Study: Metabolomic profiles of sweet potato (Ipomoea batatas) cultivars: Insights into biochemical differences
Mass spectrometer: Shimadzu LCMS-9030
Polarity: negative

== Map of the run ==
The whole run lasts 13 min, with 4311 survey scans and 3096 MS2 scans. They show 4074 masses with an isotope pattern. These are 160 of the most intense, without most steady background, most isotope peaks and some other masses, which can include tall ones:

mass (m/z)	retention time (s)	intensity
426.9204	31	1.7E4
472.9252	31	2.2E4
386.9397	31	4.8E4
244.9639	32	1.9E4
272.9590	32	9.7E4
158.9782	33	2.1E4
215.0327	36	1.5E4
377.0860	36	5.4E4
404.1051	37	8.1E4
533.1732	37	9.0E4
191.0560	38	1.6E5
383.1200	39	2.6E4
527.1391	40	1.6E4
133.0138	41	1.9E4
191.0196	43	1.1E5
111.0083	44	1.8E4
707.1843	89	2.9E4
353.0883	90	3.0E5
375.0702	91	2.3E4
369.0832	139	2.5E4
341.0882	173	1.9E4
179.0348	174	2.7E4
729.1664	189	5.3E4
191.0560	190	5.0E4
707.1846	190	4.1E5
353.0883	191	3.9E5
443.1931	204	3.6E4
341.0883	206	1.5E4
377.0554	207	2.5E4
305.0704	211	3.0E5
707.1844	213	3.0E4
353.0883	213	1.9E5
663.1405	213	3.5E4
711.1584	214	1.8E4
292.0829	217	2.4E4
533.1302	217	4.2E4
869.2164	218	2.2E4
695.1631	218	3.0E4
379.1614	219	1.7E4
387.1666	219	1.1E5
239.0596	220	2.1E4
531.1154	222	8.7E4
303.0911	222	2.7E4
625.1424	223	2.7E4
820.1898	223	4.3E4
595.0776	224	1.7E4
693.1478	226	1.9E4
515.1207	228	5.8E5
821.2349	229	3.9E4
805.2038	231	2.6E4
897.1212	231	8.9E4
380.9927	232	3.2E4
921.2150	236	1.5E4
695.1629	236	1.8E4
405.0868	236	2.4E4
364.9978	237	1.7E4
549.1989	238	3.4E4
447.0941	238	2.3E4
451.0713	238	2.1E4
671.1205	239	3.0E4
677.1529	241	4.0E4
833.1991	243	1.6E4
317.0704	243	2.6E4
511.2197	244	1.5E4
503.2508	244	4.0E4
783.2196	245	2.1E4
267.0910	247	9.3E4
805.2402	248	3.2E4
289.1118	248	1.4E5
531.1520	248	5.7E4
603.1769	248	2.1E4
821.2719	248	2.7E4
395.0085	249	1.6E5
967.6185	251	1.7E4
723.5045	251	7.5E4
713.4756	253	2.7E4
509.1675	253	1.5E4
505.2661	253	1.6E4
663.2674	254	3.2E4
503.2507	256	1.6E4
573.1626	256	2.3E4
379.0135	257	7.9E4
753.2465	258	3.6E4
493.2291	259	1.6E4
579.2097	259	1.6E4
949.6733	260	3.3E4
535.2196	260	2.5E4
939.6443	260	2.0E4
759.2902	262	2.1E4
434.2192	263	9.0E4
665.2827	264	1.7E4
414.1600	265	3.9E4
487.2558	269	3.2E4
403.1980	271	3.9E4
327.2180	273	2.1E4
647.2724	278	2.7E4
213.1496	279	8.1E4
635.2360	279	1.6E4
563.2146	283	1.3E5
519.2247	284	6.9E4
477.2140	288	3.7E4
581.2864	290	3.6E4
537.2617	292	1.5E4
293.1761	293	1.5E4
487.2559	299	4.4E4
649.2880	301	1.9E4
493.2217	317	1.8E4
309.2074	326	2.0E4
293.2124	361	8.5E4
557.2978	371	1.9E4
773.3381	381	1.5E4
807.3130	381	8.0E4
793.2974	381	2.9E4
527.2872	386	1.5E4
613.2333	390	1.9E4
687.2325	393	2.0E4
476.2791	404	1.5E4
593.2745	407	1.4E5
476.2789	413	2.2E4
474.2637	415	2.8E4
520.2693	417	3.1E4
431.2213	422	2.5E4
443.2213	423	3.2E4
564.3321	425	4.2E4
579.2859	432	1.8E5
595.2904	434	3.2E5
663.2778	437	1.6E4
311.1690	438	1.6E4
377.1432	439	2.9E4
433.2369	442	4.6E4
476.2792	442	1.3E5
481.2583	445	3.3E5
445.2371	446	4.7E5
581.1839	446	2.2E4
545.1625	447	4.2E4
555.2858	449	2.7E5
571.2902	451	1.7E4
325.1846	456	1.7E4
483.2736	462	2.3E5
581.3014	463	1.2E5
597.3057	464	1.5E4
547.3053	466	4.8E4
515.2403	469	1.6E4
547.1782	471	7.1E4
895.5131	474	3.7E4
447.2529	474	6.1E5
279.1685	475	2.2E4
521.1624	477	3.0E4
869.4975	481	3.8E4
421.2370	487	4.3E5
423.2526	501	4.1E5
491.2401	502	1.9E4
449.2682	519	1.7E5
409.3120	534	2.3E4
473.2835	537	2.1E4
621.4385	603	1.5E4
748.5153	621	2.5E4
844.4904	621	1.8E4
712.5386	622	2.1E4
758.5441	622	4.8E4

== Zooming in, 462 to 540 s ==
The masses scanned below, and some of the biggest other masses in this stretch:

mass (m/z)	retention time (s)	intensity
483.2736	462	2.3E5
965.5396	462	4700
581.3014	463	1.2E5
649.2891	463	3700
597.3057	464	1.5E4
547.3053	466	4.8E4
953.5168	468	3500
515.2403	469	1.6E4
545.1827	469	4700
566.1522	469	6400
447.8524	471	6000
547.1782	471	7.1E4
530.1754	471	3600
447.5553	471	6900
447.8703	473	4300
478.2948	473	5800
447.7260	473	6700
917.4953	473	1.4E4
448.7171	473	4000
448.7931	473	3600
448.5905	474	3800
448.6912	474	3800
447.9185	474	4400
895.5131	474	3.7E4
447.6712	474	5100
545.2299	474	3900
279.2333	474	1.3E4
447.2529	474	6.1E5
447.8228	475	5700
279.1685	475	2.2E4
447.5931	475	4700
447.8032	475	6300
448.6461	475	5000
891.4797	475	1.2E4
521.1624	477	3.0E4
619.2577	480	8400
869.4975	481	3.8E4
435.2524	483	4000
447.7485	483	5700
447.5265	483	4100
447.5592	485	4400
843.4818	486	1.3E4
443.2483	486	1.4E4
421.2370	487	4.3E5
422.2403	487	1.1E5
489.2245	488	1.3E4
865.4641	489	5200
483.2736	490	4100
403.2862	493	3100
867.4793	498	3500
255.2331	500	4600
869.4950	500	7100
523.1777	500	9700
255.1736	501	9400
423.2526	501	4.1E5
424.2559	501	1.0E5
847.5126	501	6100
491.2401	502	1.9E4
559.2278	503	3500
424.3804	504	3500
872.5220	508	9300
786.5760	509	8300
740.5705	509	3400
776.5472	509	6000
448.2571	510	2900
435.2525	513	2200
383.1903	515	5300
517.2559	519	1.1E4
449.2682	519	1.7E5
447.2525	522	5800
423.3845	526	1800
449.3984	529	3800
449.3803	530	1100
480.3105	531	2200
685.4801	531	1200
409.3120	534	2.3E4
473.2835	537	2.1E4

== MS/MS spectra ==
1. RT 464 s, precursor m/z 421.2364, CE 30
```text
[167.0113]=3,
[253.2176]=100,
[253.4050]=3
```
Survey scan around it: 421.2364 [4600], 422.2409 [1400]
C20H38O7P-; most likely C20H39O7P as [M-H]-. No structure assigned. This scan alone may not settle the call.
Annotated peaks:
253.2176: C16H29O2-
Candidates for C20H39O7P [M-H]-, with the chance of each:
CCCCCCC=CCCCCCCCC(=O)OCC(O)COP(=O)(O)OC (in silico): 16%
CCCCCCC=CCCCCCCCC(=O)OC(CO)COP(=O)(O)OC (in silico): 3%
something else: 81%

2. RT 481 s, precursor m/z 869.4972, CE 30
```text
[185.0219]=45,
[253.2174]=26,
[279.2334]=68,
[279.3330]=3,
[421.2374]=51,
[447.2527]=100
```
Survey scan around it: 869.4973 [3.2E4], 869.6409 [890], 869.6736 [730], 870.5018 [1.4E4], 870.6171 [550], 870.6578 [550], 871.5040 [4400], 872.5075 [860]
Best ion formula, uncertain: C43H79ClO13P-. Another ion of the same compound would help confirm this.
Annotated peaks:
279.2334: C18H31O2-
253.2174: C16H29O2-

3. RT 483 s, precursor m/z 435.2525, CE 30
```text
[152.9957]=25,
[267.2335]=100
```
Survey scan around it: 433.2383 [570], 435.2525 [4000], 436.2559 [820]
Likely the lipid LPA 18:1 (C21H41O7P, [M-H]-).
Annotated peaks:
267.2335: C17H31O2-
152.9957: C3H6O5P-

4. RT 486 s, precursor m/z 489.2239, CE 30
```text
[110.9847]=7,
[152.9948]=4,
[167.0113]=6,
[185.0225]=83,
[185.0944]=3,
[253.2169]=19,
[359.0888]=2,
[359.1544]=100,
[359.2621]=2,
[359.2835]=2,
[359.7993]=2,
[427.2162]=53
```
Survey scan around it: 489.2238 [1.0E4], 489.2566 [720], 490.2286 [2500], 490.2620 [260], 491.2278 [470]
This mass peaks at the same time as that of scan 1, and the two masses fit one molecule, C20H39O7P, as [M-H]- there and [M-H+HCOONa]- here. So this ion is probably C21H39NaO9P-.

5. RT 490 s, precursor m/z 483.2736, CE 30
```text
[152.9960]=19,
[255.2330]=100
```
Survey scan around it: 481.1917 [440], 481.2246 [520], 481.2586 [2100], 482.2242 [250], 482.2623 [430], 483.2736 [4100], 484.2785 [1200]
A weak lead: LPG 16:0, C22H45O9P, [M-H]-.
Annotated peaks:
255.2330: C16H31O2-
152.9960: C3H6O5P-

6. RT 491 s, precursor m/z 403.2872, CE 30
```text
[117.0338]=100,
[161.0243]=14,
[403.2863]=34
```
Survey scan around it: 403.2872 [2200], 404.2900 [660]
C25H39O4-; most likely C25H40O4 as [M-H]-. No structure assigned.
Annotated peaks:
403.2863: C25H39O4- precursor
161.0243: C9H5O3-
117.0338: C8H5O-
Candidates for C25H40O4 [M-H]-, with the chance of each:
bis(2-ethylhexyl) 2-phenylpropanedioate, CCCCC(CC)COC(=O)C(C(=O)OCC(CC)CCCC)c1ccccc1: 16%
hexadecyl 3-(3,4-dihydroxyphenyl)prop-2-enoate, CCCCCCCCCCCCCCCCOC(=O)C=Cc1ccc(O)c(O)c1: 11%
bis(2-ethylhexyl) cyclohepta-1,3,6-triene-1,2-dicarboxylate, CCCCC(CC)COC(=O)C1=C(C(=O)OCC(CC)CCCC)C=CCC=C1: 4%
something else: 69%

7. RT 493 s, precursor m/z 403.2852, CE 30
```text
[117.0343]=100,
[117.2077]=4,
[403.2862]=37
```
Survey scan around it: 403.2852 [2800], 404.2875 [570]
Best ion formula, uncertain: C25H39O4-. This scan alone may not settle the call.
Annotated peaks:
403.2862: C25H39O4- precursor
117.0343: C8H5O-
Candidates for C25H40O4 [M-H]-, with the chance of each:
hexadecyl 3-(3,4-dihydroxyphenyl)prop-2-enoate, CCCCCCCCCCCCCCCCOC(=O)C=Cc1ccc(O)c(O)c1: 28%
hexadecyl 3-(3,5-dihydroxyphenyl)prop-2-enoate, CCCCCCCCCCCCCCCCOC(=O)C=Cc1cc(O)cc(O)c1: 6%
bis(2-ethylhexyl) 2-phenylpropanedioate, CCCCC(CC)COC(=O)C(C(=O)OCC(CC)CCCC)c1ccccc1: 5%
something else: 61%

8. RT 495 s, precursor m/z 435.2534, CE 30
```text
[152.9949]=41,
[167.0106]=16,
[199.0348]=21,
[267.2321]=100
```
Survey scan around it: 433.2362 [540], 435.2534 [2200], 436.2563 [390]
Likely the lipid LPA 18:1 (C21H41O7P, [M-H]-).
Annotated peaks:
267.2321: C17H31O2-
167.0106: C4H8O5P-
152.9949: C3H6O5P-

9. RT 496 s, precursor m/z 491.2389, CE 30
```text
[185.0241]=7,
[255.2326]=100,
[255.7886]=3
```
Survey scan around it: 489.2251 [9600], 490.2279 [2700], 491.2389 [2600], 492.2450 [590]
Best ion formula, uncertain: C21H41NaO9P-. Another ion of the same compound would help confirm this.
Annotated peaks:
255.2326: C16H31O2-

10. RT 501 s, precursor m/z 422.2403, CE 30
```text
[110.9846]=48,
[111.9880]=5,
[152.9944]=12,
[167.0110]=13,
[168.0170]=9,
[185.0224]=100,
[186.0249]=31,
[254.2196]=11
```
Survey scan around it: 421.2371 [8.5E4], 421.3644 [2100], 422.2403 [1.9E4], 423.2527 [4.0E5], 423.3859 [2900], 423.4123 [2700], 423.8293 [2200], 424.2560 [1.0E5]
C20H38O7P-; most likely C20H39O7P as [M-H]-. No structure assigned. What was isolated is the M+1 isotope of that ion.

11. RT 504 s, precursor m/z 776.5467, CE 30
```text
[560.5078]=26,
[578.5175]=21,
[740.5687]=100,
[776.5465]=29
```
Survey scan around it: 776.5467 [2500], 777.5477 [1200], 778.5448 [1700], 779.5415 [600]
Likely the lipid HexCer 36:2;O3 (C42H79NO9, [M+Cl]-).
Annotated peaks:
776.5465: C42H79ClNO9- precursor
740.5687: C42H78NO9-
578.5175: C36H68NO4-
560.5078: C38H69Cl-•

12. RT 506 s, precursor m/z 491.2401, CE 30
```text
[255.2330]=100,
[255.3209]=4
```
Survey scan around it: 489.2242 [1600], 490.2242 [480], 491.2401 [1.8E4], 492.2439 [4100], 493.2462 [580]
C21H41NaO9P-; most likely C20H41O7P as [M-H+HCOONa]-. No structure assigned. Another ion of the same compound would help confirm this.
Annotated peaks:
255.2330: C16H31O2-

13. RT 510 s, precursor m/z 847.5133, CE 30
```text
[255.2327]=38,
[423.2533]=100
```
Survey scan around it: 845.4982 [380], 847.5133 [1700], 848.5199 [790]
Comes out with scan 12, and the two masses fit one molecule, C20H41O7P, as [M-H+HCOONa]- there and [2M-H]- here. The ion is then C40H81O14P2-.
Annotated peaks:
255.2327: C16H31O2-

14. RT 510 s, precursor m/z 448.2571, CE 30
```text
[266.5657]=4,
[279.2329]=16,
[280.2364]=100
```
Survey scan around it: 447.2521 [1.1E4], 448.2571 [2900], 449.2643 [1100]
Best ion formula, uncertain: C22H40O7P-. What was isolated is the M+1 isotope of that ion.

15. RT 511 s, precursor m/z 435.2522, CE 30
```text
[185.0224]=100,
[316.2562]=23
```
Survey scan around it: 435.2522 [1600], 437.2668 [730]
A weak lead: LPA 18:1, C21H41O7P, [M-H]-. This scan alone may not settle the call.
Annotated peaks:
185.0224: C4H10O6P-

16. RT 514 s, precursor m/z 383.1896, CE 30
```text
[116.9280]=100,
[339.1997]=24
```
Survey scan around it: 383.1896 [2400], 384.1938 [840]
Reads as iron adduct ion (FeC16H38NO3Cl-).

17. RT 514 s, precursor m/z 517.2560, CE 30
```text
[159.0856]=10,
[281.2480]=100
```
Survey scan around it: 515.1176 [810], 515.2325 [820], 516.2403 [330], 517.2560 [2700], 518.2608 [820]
C23H43NaO9P-; most likely C22H43O7P as [M-H+HCOONa]-. No structure assigned. Class: Glycerophospholipids. Another ion of the same compound would help confirm this.
Annotated peaks:
281.2480: C18H33O2-

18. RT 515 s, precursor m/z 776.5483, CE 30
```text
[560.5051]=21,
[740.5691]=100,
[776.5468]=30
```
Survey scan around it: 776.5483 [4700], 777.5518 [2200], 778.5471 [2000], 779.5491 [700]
A weak lead: HexCer 36:2;O3, C42H79NO9, [M+Cl]-.
Annotated peaks:
776.5468: C42H79ClNO9- precursor
740.5691: C42H78NO9-
560.5051: C36H66NO3-

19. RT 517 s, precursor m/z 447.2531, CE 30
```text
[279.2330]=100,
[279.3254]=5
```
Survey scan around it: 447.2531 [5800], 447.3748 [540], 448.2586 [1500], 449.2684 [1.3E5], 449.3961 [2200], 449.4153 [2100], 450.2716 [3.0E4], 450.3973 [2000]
Best ion formula, uncertain: C22H40O7P-.
Annotated peaks:
279.2330: C18H31O2-
Candidates for C22H41O7P [M-H]-, with the chance of each:
CCCCCC=CCC=CCCCCCCCC(=O)OCC(O)COP(=O)(O)OC: 37%
something else: 63%

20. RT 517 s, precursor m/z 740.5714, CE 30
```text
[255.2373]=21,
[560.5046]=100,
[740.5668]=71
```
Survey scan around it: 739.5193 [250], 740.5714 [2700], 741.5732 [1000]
This mass peaks at the same time as that of scan 11, and the two masses fit one molecule, C42H79NO9, as [M+Cl]- there and [M-H]- here. Lipid HexCer 36:2;O3 (C42H79NO9, [M-H]-); chains and positions are not fixed. This scan alone may not settle the call.
Annotated peaks:
740.5668: C42H78NO9- precursor
560.5046: C36H66NO3-

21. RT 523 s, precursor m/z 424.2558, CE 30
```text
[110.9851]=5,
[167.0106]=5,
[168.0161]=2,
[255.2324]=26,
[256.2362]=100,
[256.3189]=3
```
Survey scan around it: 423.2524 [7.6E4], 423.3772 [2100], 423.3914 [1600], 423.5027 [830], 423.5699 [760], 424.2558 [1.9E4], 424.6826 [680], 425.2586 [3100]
Best ion formula, uncertain: C20H40O7P-. What was isolated is the M+1 isotope of that ion.

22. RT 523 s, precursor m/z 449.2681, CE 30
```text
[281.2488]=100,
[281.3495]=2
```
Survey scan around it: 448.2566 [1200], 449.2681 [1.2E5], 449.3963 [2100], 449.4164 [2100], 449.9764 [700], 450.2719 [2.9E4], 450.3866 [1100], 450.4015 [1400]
Appears at about the same time as scan 17, and the two masses fit one molecule, C22H43O7P, as [M-H+HCOONa]- there and [M-H]- here. Tentatively CCCCCCCCC=CCCCCCCCC(=O)OCC(O)COP(=O)(O)OC or a related isomer (C22H43O7P, [M-H]-).
Annotated peaks:
281.2488: C18H33O2-
Candidates for C22H43O7P [M-H]-, with the chance of each:
CCCCCCCCC=CCCCCCCCC(=O)OCC(O)COP(=O)(O)OC: 34%
CCCCCCCCC=CCCCCCCCC(=O)OC(CO)COP(=O)(O)OC: 19%
(2-methoxy-3-phosphonooxypropyl) (Z)-octadec-9-enoate, CCCCCCCCC=CCCCCCCCC(=O)OCC(COP(=O)(O)O)OC: 4%
something else: 43%

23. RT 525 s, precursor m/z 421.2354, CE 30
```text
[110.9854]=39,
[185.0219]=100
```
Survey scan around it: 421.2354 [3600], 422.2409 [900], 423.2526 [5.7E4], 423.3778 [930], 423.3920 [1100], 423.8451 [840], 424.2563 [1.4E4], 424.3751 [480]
C20H38O7P-; most likely C20H39O7P as [M-H]-. No structure assigned.
Annotated peaks:
185.0219: C4H10O6P-
110.9854: CH4O4P-
Candidates for C20H39O7P [M-H]-, with the chance of each:
CCCCCCC=CCCCCCCCC(=O)OCC(O)COP(=O)(O)OC (in silico): 14%
something else: 86%

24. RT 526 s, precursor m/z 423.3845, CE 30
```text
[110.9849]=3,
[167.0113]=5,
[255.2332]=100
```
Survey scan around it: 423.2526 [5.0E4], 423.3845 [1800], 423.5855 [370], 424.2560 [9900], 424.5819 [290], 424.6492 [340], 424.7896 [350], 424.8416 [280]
Tentative formulas, best first: C27H51O3-, score 0.71. If right, neutral C27H52O3, [M-H]-. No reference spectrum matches. The spectrum may be mixed.

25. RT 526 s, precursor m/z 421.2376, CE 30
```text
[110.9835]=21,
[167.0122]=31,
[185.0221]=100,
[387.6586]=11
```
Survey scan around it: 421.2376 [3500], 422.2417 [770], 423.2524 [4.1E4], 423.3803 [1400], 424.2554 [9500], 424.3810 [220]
C20H38O7P-; most likely C20H39O7P as [M-H]-. No structure assigned. This scan alone may not settle the call.
Annotated peaks:
185.0221: C4H10O6P-
167.0122: C4H8O5P-
Candidates for C20H39O7P [M-H]-, with the chance of each:
CCCCCCC=CCCCCCCCC(=O)OCC(O)COP(=O)(O)OC (in silico): 10%
something else: 90%

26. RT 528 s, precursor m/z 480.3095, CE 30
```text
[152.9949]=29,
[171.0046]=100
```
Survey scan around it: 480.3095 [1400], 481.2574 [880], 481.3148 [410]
Composition C23H47NO7P-; not identified further. This scan alone may not settle the call. Some main peaks are unassigned, so the spectrum may be mixed.

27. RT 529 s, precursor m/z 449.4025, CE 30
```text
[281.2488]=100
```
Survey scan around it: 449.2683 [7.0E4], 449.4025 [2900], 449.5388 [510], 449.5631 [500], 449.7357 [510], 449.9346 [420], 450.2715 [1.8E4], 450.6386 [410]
Tentative formulas, best first: C29H53O3-, score 0.37. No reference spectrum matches. The spectrum may be mixed.

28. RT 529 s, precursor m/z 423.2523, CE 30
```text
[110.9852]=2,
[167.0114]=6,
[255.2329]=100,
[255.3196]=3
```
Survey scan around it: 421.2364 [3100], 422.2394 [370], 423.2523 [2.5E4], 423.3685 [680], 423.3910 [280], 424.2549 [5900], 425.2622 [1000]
This mass peaks at the same time as that of scan 12, and the two masses fit one molecule, C20H41O7P, as [M-H+HCOONa]- there and [M-H]- here. Tentatively CCCCCCCCCCCCCCCC(=O)OCC(O)COP(=O)(O)OC or a related isomer (C20H41O7P, [M-H]-).
Annotated peaks:
255.2329: C16H31O2-
167.0114: C4H8O5P-

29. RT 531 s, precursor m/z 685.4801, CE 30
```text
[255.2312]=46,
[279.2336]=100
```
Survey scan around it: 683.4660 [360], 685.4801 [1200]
C38H70O8P-; most likely C38H71O8P as [M-H]-. No structure assigned.
Annotated peaks:
279.2336: C18H31O2-

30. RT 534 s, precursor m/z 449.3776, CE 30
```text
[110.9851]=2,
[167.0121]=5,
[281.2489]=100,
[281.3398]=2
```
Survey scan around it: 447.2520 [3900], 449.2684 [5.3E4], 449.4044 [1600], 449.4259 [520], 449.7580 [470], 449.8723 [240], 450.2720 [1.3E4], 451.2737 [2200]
Tentative formulas, best first: C27H49N2O3-, score 0.12. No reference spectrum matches. The spectrum may be mixed.

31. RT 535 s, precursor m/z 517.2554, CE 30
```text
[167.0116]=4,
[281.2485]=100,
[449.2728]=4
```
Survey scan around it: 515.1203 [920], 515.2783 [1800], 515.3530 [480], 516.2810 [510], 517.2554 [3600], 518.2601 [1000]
Elutes with scan 22, and together they fit one molecule, C22H43O7P, as [M-H]- there and [M-H+HCOONa]- here. So this ion is probably C23H43NaO9P-.
Annotated peaks:
281.2485: C18H33O2-

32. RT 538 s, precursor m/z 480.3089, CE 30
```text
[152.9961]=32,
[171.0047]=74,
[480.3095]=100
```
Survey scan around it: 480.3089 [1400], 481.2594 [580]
Composition C23H47NO7P-; not identified further. This scan alone may not settle the call.

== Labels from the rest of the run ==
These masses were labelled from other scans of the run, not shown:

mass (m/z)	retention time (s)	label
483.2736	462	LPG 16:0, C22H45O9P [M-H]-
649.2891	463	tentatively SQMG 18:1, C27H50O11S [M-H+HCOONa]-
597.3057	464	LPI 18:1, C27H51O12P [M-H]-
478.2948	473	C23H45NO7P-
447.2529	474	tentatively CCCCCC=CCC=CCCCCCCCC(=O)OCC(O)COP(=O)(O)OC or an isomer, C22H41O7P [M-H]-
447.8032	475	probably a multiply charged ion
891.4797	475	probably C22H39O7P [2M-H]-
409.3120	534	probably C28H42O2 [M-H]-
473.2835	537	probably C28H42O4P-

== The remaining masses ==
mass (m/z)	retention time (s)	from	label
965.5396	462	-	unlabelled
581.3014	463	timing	probably [M-H]- of the molecule that gives 649.2891 (tentatively SQMG 18:1)
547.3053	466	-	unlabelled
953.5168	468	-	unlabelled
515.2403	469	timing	probably [M-H+HCOONa]- of the molecule that gives 447.2529 (tentatively CCCCCC=CCC=CCCCCCCCC(=O)OCC(O)COP(=O)(O)OC or an isomer)
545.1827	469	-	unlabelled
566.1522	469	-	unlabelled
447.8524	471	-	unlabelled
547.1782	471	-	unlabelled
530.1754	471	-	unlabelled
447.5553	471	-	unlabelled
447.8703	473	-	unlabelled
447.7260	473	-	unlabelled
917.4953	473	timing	probably [2M+Na-2H]- of the molecule that gives 447.2529 (tentatively CCCCCC=CCC=CCCCCCCCC(=O)OCC(O)COP(=O)(O)OC or an isomer)
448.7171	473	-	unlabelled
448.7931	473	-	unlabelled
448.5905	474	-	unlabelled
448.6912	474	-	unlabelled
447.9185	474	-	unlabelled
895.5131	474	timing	probably [2M-H]- of the molecule that gives 447.2529 (tentatively CCCCCC=CCC=CCCCCCCCC(=O)OCC(O)COP(=O)(O)OC or an isomer)
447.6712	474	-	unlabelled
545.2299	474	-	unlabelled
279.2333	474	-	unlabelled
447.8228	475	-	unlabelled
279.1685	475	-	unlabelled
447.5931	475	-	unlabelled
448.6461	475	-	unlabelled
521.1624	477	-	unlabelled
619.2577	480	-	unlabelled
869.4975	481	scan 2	tentatively C43H79ClO13P-
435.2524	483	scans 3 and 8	likely LPA 18:1, C21H41O7P [M-H]-
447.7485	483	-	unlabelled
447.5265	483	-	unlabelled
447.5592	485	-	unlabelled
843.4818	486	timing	probably [2M-H]- of the molecule that gives 421.2370 (C20H39O7P)
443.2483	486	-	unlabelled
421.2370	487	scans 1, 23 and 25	probably C20H39O7P [M-H]-
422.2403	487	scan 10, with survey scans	probably an isotope peak of 421.2370
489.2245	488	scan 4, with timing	probably [M-H+HCOONa]- of the molecule that gives 421.2370 (C20H39O7P)
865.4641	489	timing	probably [2M+Na-2H]- of the molecule that gives 421.2370 (C20H39O7P)
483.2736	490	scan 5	tentatively LPG 16:0, C22H45O9P [M-H]-
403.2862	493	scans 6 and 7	probably C25H40O4 [M-H]-
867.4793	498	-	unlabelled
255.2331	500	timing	probably an in-source fragment of the molecule that gives 423.2526 (tentatively CCCCCCCCCCCCCCCC(=O)OCC(O)COP(=O)(O)OC or an isomer)
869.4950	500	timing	probably [2M+Na-2H]- of the molecule that gives 423.2526 (tentatively CCCCCCCCCCCCCCCC(=O)OCC(O)COP(=O)(O)OC or an isomer)
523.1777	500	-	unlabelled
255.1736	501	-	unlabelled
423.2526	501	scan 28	tentatively CCCCCCCCCCCCCCCC(=O)OCC(O)COP(=O)(O)OC or an isomer, C20H41O7P [M-H]-
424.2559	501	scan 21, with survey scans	probably an isotope peak of 423.2526
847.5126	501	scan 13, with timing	probably [2M-H]- of the molecule that gives 423.2526 (tentatively CCCCCCCCCCCCCCCC(=O)OCC(O)COP(=O)(O)OC or an isomer)
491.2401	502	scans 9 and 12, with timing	probably [M-H+HCOONa]- of the molecule that gives 423.2526 (tentatively CCCCCCCCCCCCCCCC(=O)OCC(O)COP(=O)(O)OC or an isomer)
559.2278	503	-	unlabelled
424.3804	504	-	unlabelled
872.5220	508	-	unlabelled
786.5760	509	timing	probably [M+HCOO]- of the molecule that gives 776.5472 (likely HexCer 36:2;O3)
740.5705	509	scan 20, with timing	probably [M-H]- of the molecule that gives 776.5472 (likely HexCer 36:2;O3)
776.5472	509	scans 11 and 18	likely HexCer 36:2;O3, C42H79NO9 [M+Cl]-
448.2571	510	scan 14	perhaps an isotope peak of C22H40O7P-
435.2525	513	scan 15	tentatively LPA 18:1, C21H41O7P [M-H]-
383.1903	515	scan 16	probably an iron adduct ion
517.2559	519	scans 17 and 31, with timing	probably [M-H+HCOONa]- of the molecule that gives 449.2682 (tentatively CCCCCCCCC=CCCCCCCCC(=O)OCC(O)COP(=O)(O)OC or an isomer)
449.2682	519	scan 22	tentatively CCCCCCCCC=CCCCCCCCC(=O)OCC(O)COP(=O)(O)OC or an isomer, C22H43O7P [M-H]-
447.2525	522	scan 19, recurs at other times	tentatively C22H40O7P- (perhaps background, or a peak's tail)
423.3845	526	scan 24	unlabelled
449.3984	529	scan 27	unlabelled
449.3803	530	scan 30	unlabelled
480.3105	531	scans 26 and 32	probably C23H47NO7P- (the spectrum may be mixed)
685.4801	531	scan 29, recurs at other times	probably C38H71O8P [M-H]- (perhaps background, or a peak's tail)

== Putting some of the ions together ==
- At 463 s, 2 masses probably come from one molecule, tentatively SQMG 18:1 (C27H50O11S): 649.2891 [M-H+HCOONa]- and 581.3014 [M-H]-.
- At 474 s, 4 masses probably come from one molecule, tentatively CCCCCC=CCC=CCCCCCCCC(=O)OCC(O)COP(=O)(O)OC or an isomer (C22H41O7P): 447.2529 [M-H]-, 515.2403 [M-H+HCOONa]-, 895.5131 [2M-H]- and 917.4953 [2M+Na-2H]-.
- At 487 s, 4 masses probably come from one molecule, C20H39O7P: 421.2370 [M-H]-, 489.2245 [M-H+HCOONa]-, 843.4818 [2M-H]- and 865.4641 [2M+Na-2H]-.
- At 501 s, 5 masses probably come from one molecule, tentatively CCCCCCCCCCCCCCCC(=O)OCC(O)COP(=O)(O)OC or an isomer (C20H41O7P): 423.2526 [M-H]-, 491.2401 [M-H+HCOONa]-, 847.5126 [2M-H]-, 869.4950 [2M+Na-2H]- and 255.2331 fragment.
- At 509 s, 3 masses probably come from one molecule, likely HexCer 36:2;O3 (C42H79NO9): 776.5472 [M+Cl]-, 740.5705 [M-H]- and 786.5760 [M+HCOO]-.
- At 519 s, 2 masses probably come from one molecule, tentatively CCCCCCCCC=CCCCCCCCC(=O)OCC(O)COP(=O)(O)OC or an isomer (C22H43O7P): 449.2682 [M-H]- and 517.2559 [M-H+HCOONa]-.